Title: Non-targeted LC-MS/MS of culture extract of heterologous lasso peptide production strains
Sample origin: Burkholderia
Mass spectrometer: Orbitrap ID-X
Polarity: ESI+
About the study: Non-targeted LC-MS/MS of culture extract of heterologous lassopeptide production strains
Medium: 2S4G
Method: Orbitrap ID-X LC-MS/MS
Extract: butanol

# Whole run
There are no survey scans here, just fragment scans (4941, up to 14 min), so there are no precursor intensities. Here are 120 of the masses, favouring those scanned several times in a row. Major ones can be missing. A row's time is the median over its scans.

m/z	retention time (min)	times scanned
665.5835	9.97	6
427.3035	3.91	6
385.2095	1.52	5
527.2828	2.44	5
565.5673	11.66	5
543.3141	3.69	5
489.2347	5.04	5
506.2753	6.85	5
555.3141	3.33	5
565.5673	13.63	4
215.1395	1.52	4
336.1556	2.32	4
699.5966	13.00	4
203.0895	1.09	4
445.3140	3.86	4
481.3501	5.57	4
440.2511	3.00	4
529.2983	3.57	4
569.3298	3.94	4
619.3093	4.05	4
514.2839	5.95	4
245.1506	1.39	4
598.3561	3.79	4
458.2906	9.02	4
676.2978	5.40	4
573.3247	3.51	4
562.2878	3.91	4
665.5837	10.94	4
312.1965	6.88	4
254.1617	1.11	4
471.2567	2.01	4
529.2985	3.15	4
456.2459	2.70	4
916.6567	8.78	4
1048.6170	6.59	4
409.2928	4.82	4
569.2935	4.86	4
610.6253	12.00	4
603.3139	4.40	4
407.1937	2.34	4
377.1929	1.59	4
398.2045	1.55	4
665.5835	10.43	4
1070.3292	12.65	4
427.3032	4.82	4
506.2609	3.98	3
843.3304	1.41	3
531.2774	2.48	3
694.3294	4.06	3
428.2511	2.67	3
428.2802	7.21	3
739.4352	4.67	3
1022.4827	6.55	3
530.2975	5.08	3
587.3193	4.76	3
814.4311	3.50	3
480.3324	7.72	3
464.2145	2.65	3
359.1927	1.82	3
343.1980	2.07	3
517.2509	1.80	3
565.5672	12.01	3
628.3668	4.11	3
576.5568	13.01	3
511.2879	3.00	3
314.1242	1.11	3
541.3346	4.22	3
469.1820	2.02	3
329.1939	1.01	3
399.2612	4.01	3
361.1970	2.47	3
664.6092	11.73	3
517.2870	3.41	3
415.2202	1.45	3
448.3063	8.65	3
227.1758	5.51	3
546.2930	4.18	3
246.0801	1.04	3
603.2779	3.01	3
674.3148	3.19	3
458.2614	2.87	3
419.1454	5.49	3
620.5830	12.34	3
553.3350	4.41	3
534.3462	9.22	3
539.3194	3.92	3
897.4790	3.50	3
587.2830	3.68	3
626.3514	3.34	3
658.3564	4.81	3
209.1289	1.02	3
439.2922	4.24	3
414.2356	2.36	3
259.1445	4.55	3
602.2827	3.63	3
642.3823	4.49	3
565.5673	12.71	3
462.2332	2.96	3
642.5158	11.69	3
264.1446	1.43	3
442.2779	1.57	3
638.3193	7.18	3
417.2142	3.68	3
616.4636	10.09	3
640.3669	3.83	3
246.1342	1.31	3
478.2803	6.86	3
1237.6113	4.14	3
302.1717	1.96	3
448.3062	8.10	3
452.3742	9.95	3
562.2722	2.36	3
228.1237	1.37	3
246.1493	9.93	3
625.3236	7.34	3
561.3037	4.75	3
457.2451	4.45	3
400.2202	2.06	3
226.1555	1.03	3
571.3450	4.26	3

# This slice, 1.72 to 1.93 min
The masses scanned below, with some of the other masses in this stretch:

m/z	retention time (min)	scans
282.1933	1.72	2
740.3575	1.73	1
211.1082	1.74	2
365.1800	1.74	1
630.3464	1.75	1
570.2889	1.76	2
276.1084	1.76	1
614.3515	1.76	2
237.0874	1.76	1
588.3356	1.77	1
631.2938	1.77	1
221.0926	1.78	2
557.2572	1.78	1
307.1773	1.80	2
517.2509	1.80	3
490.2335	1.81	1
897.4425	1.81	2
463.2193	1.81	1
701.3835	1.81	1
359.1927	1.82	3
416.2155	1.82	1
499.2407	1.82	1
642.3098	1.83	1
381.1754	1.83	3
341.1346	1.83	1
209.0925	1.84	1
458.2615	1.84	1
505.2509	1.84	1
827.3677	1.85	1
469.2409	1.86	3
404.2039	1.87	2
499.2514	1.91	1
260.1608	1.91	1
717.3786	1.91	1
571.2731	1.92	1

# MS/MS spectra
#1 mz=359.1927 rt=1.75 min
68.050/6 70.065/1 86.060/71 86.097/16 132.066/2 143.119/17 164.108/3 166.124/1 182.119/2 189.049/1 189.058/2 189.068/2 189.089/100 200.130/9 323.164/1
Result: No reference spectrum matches. Formula: undetermined. Small ions: 86.097 C5H12N+, 86.060 C4H8NO+, 68.050 C4H6N+. Commonly read as 86.097 (leucine or isoleucine immonium), though other structures fit.

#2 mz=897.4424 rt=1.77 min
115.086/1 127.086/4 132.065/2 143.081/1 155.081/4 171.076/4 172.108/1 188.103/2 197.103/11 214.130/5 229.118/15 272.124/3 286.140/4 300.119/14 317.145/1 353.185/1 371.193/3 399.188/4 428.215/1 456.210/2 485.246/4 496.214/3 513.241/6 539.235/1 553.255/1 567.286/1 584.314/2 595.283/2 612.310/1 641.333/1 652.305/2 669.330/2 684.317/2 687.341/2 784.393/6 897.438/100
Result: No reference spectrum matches. Formula: undetermined. Small ions: 172.108 C7H14N3O2+, 171.076 C7H11N2O3+, 155.081 C7H11N2O2+, 143.081 C6H11N2O2+, 132.065 C5H10NO3+, 127.086 C6H11N2O+, 115.086 C5H11N2O+.

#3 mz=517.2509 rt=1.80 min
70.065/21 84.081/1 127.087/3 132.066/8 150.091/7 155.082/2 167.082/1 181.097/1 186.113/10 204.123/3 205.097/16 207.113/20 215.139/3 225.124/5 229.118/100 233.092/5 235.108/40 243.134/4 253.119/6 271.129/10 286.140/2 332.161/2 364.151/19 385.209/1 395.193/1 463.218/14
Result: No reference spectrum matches. Candidate ion formulas, none certain: C22H37N4O10+, score 0.34. Losses from the precursor: 3 H2O to 463.218. Small ions: 150.091 C9H12NO+, 132.066 C5H10NO3+, 70.065 C4H8N+. Commonly read as 70.065 (proline immonium), though other structures fit.

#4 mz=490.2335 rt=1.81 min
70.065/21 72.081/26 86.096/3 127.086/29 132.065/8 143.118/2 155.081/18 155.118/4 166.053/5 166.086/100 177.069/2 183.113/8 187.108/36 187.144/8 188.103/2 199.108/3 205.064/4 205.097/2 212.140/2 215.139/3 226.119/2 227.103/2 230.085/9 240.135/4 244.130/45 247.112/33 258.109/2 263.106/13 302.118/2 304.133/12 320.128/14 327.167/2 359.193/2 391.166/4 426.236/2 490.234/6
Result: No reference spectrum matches. Candidate ion formulas, none certain: C28H32N3O5+, score 0.12. Small ions: 155.081 C7H11N2O2+, 132.065 C5H10NO3+, 127.086 C6H11N2O+, 72.081 C4H10N+, 70.065 C4H8N+. Commonly read as 70.065 (proline immonium), though other structures fit.

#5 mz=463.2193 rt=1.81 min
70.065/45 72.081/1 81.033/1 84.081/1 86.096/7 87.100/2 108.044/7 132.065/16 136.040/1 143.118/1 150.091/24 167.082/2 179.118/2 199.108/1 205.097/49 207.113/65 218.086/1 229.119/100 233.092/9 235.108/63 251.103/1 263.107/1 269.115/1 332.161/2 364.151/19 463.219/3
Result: The ion is C22H31N4O7+. Estimated probability 0.93.
Assigned peaks:
  463.219: C22H31N4O7+ precursor
  364.151: C17H22N3O6+
  235.108: C12H15N2O3+
  233.092: C12H13N2O3+
  229.119: C10H17N2O4+
  207.113: C11H15N2O2+
  205.097: C11H13N2O2+
  150.091: C9H12NO+
  132.065: C5H10NO3+
  108.044: C6H6NO+
  86.096: C5H12N+
  70.065: C4H8N+

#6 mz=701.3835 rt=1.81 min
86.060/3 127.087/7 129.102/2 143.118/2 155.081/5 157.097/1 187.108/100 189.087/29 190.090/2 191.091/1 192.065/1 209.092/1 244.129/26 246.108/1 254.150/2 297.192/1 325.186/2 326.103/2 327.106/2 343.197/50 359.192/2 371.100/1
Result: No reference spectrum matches. Candidate ion formulas, none certain: C39H50FN6O5+, score 0.23. Small ions: 155.081 C7H11N2O2+, 127.087 C6H11N2O+.

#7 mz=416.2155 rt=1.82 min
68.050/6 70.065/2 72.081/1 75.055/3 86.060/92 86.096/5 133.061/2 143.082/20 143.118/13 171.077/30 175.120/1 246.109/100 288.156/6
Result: C17H30N5O7+; most likely C17H29N5O7 as [M+H]+. No structure assigned. Estimated probability 1.00.
Assigned peaks:
  288.156: C12H22N3O5+
  246.109: C9H16N3O5+
  171.077: C7H11N2O3+
  143.118: C7H15N2O+
  143.082: C6H11N2O2+
  86.096: C5H12N+
  86.060: C4H8NO+
  68.050: C4H6N+

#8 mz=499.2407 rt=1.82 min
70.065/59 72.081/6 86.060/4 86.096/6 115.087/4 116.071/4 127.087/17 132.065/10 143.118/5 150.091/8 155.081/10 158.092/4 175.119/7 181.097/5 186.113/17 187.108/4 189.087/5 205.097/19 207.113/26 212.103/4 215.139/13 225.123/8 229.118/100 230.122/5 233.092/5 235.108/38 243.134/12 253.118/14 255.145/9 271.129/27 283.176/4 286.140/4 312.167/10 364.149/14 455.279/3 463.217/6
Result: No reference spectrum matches. Candidate ion formulas, none certain: C22H35N4O9+, score 0.38. Small ions: 155.081 C7H11N2O2+, 150.091 C9H12NO+, 132.065 C5H10NO3+, 127.087 C6H11N2O+, 86.096 C5H12N+, 72.081 C4H10N+, 70.065 C4H8N+. Commonly read as 70.065 (proline immonium), though other structures fit.

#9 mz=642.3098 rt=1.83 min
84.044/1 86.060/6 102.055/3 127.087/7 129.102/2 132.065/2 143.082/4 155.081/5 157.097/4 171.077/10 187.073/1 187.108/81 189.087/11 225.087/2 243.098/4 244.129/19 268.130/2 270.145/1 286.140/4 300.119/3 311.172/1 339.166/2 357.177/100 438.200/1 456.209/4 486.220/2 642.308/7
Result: C27H44N7O11+; most likely C27H43N7O11 as [M+H]+. No structure assigned. Estimated probability 0.93.
Assigned peaks:
  642.308: C27H44N7O11+ precursor
  244.129: C10H18N3O4+
  189.087: C7H13N2O4+
  187.108: C8H15N2O3+
  171.077: C7H11N2O3+
  155.081: C7H11N2O2+
  127.087: C6H11N2O+
  86.060: C4H8NO+

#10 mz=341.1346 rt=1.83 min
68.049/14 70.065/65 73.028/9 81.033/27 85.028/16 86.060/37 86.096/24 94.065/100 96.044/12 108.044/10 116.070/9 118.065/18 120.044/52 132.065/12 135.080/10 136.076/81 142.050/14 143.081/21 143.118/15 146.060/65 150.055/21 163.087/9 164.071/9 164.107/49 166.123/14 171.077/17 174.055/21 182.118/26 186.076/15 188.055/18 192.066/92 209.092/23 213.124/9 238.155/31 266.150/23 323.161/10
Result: Tentative composition C15H21N2O7+. Estimated probability 0.59.
Assigned peaks:
  213.124: C10H17N2O3+
  209.092: C10H13N2O3+
  192.066: C10H10NO3+
  188.055: C7H10NO5+
  186.076: C8H12NO4+
  182.118: C10H16NO2+
  174.055: C10H8NO2+
  171.077: C7H11N2O3+
  166.123: C10H16NO+
  164.107: C10H14NO+
  164.071: C9H10NO2+
  163.087: C9H11N2O+
  150.055: C8H8NO2+
  146.060: C9H8NO+
  143.118: C7H15N2O+
  143.081: C6H11N2O2+
  142.050: C6H8NO3+
  136.076: C8H10NO+
  135.080: C9H11O+
  132.065: C5H10NO3+
  120.044: C7H6NO+
  118.065: C8H8N+
  116.070: C5H10NO2+
  108.044: C6H6NO+
  96.044: C5H6NO+
  94.065: C6H8N+
  86.096: C5H12N+
  86.060: C4H8NO+
  85.028: C4H5O2+
  81.033: C5H5O+
  73.028: C3H5O2+
  70.065: C4H8N+
  68.049: C4H6N+

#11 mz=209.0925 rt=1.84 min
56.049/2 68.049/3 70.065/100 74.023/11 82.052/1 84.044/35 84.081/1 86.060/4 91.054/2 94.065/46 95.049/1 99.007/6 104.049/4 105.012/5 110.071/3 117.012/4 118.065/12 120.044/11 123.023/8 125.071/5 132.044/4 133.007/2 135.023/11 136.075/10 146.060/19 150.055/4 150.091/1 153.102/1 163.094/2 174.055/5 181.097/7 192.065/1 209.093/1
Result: The ion is C10H13N2O3+. Estimated probability 1.00.
Assigned peaks:
  209.093: C10H13N2O3+ precursor
  181.097: C9H13N2O2+
  174.055: C10H8NO2+
  146.060: C9H8NO+
  136.075: C8H10NO+
  132.044: C8H6NO+
  125.071: C6H9N2O+
  120.044: C7H6NO+
  118.065: C8H8N+
  99.007: C4H3O3+
  94.065: C6H8N+
  86.060: C4H8NO+
  84.044: C4H6NO+
  74.023: C2H4NO2+
  70.065: C4H8N+

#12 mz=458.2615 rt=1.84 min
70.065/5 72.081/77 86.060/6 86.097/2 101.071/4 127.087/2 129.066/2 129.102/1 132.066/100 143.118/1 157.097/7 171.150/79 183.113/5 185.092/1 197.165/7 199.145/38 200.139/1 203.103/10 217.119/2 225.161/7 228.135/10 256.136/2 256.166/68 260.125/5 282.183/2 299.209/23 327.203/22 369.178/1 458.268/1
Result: C20H36N5O7+; most likely C20H35N5O7 as [M+H]+. No structure assigned. Estimated probability 0.99.
Assigned peaks:
  327.203: C15H27N4O4+
  299.209: C14H27N4O3+
  260.125: C10H18N3O5+
  256.166: C12H22N3O3+
  228.135: C10H18N3O3+
  225.161: C12H21N2O2+
  203.103: C8H15N2O4+
  199.145: C10H19N2O2+
  197.165: C11H21N2O+
  183.113: C9H15N2O2+
  171.150: C9H19N2O+
  157.097: C7H13N2O2+
  132.066: C5H10NO3+
  101.071: C4H9N2O+
  86.060: C4H8NO+
  72.081: C4H10N+
  70.065: C4H8N+

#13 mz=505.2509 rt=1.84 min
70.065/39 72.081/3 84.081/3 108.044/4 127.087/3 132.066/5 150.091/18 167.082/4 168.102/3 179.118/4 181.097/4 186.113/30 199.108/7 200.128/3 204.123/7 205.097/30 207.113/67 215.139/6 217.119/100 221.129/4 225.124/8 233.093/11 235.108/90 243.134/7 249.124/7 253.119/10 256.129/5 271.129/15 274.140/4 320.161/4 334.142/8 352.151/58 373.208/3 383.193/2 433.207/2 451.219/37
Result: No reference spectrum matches. Candidate ion formulas, none certain: C21H37N4O10+, score 0.32. Losses from the precursor: 3 H2O to 451.219. Small ions: 150.091 C9H12NO+, 132.066 C5H10NO3+, 70.065 C4H8N+. Commonly read as 70.065 (proline immonium), though other structures fit.

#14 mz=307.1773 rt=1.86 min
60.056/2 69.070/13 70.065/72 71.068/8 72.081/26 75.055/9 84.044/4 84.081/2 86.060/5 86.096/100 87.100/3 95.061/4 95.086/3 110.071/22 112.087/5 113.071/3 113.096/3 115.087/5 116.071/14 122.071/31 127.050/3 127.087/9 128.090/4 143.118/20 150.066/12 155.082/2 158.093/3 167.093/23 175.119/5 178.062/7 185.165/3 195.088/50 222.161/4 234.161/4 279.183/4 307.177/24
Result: Tentative composition C15H23N4O3+. This scan alone may not settle the call. Estimated probability 0.76.
Assigned peaks:
  307.177: C15H23N4O3+ precursor
  279.183: C14H23N4O2+
  234.161: C13H20N3O+
  195.088: C8H11N4O2+
  178.062: C8H8N3O2+
  175.119: C6H15N4O2+
  167.093: C7H11N4O+
  150.066: C7H8N3O+
  143.118: C7H15N2O+
  127.087: C6H11N2O+
  122.071: C6H8N3+
  116.071: C5H10NO2+
  115.087: C5H11N2O+
  112.087: C5H10N3+
  110.071: C5H8N3+
  95.061: C5H7N2+
  86.096: C5H12N+
  86.060: C4H8NO+
  84.044: C4H6NO+
  75.055: C2H7N2O+
  72.081: C4H10N+
  70.065: C4H8N+
  69.070: C5H9+

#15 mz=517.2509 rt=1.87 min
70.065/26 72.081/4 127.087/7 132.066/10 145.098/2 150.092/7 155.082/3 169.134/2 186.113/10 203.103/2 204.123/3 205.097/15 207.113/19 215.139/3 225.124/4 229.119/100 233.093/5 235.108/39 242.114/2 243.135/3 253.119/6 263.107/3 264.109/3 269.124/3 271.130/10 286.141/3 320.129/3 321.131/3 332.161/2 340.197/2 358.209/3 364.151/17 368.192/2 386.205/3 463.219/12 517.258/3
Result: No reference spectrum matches. Candidate ion formulas, none certain: C22H37N4O10+, score 0.36. Losses from the precursor: 3 H2O to 463.219. Small ions: 150.092 C9H12NO+, 132.066 C5H10NO3+, 127.087 C6H11N2O+, 70.065 C4H8N+. Commonly read as 70.065 (proline immonium), though other structures fit.

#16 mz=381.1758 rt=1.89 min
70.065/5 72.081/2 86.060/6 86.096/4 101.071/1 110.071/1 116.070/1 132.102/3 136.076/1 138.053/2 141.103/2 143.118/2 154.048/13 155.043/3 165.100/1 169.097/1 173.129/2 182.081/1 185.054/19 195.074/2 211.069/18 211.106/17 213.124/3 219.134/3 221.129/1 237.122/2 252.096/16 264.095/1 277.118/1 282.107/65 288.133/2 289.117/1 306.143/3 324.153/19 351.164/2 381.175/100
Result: C15H26N4NaO6+; most likely C15H26N4O6 as [M+Na]+. No structure assigned. Another ion of the same compound would help confirm this. Estimated probability 0.88.
Assigned peaks:
  381.175: C15H26N4NaO6+ precursor
  324.153: C13H23N3NaO5+
  306.143: C13H21N3NaO4+
  282.107: C10H17N3NaO5+
  252.096: C9H15N3NaO4+
  219.134: C9H19N2O4+
  213.124: C10H17N2O3+
  211.106: C8H16N2NaO3+
  211.069: C7H12N2NaO4+
  185.054: C5H10N2NaO4+
  155.043: C4H8N2NaO3+
  154.048: C5H9NNaO3+
  132.102: C6H14NO2+
  86.096: C5H12N+
  86.060: C4H8NO+
  70.065: C4H8N+

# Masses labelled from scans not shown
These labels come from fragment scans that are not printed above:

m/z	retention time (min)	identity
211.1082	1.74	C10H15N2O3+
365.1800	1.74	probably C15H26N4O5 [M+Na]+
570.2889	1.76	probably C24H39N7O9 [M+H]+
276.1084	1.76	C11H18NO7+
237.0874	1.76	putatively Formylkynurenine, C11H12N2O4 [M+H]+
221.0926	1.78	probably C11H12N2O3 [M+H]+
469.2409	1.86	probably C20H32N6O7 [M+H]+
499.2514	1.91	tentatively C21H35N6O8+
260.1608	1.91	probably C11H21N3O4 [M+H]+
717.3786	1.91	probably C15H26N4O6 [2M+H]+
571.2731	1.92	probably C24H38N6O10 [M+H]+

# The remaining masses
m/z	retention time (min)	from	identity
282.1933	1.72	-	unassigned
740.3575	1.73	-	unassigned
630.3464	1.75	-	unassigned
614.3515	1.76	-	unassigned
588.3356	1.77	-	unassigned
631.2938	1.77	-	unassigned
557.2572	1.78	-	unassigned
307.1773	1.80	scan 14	tentatively C15H23N4O3+
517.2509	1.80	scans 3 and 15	unassigned
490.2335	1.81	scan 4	unassigned
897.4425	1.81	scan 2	unassigned
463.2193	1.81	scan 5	C22H31N4O7+
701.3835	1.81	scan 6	unassigned
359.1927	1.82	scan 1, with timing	probably [M+H]+ of the molecule that gives 381.1754 (C15H26N4O6)
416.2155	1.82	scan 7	probably C17H29N5O7 [M+H]+
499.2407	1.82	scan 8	unassigned
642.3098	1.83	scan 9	probably C27H43N7O11 [M+H]+
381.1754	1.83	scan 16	probably C15H26N4O6 [M+Na]+
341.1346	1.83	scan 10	tentatively C15H21N2O7+
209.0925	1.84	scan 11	C10H13N2O3+
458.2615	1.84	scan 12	probably C20H35N5O7 [M+H]+
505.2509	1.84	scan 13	unassigned
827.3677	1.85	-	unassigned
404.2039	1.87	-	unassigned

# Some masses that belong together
- At 1.83 min, 2 masses probably come from one molecule, C15H26N4O6: 381.1754 [M+Na]+ and 359.1927 [M+H]+.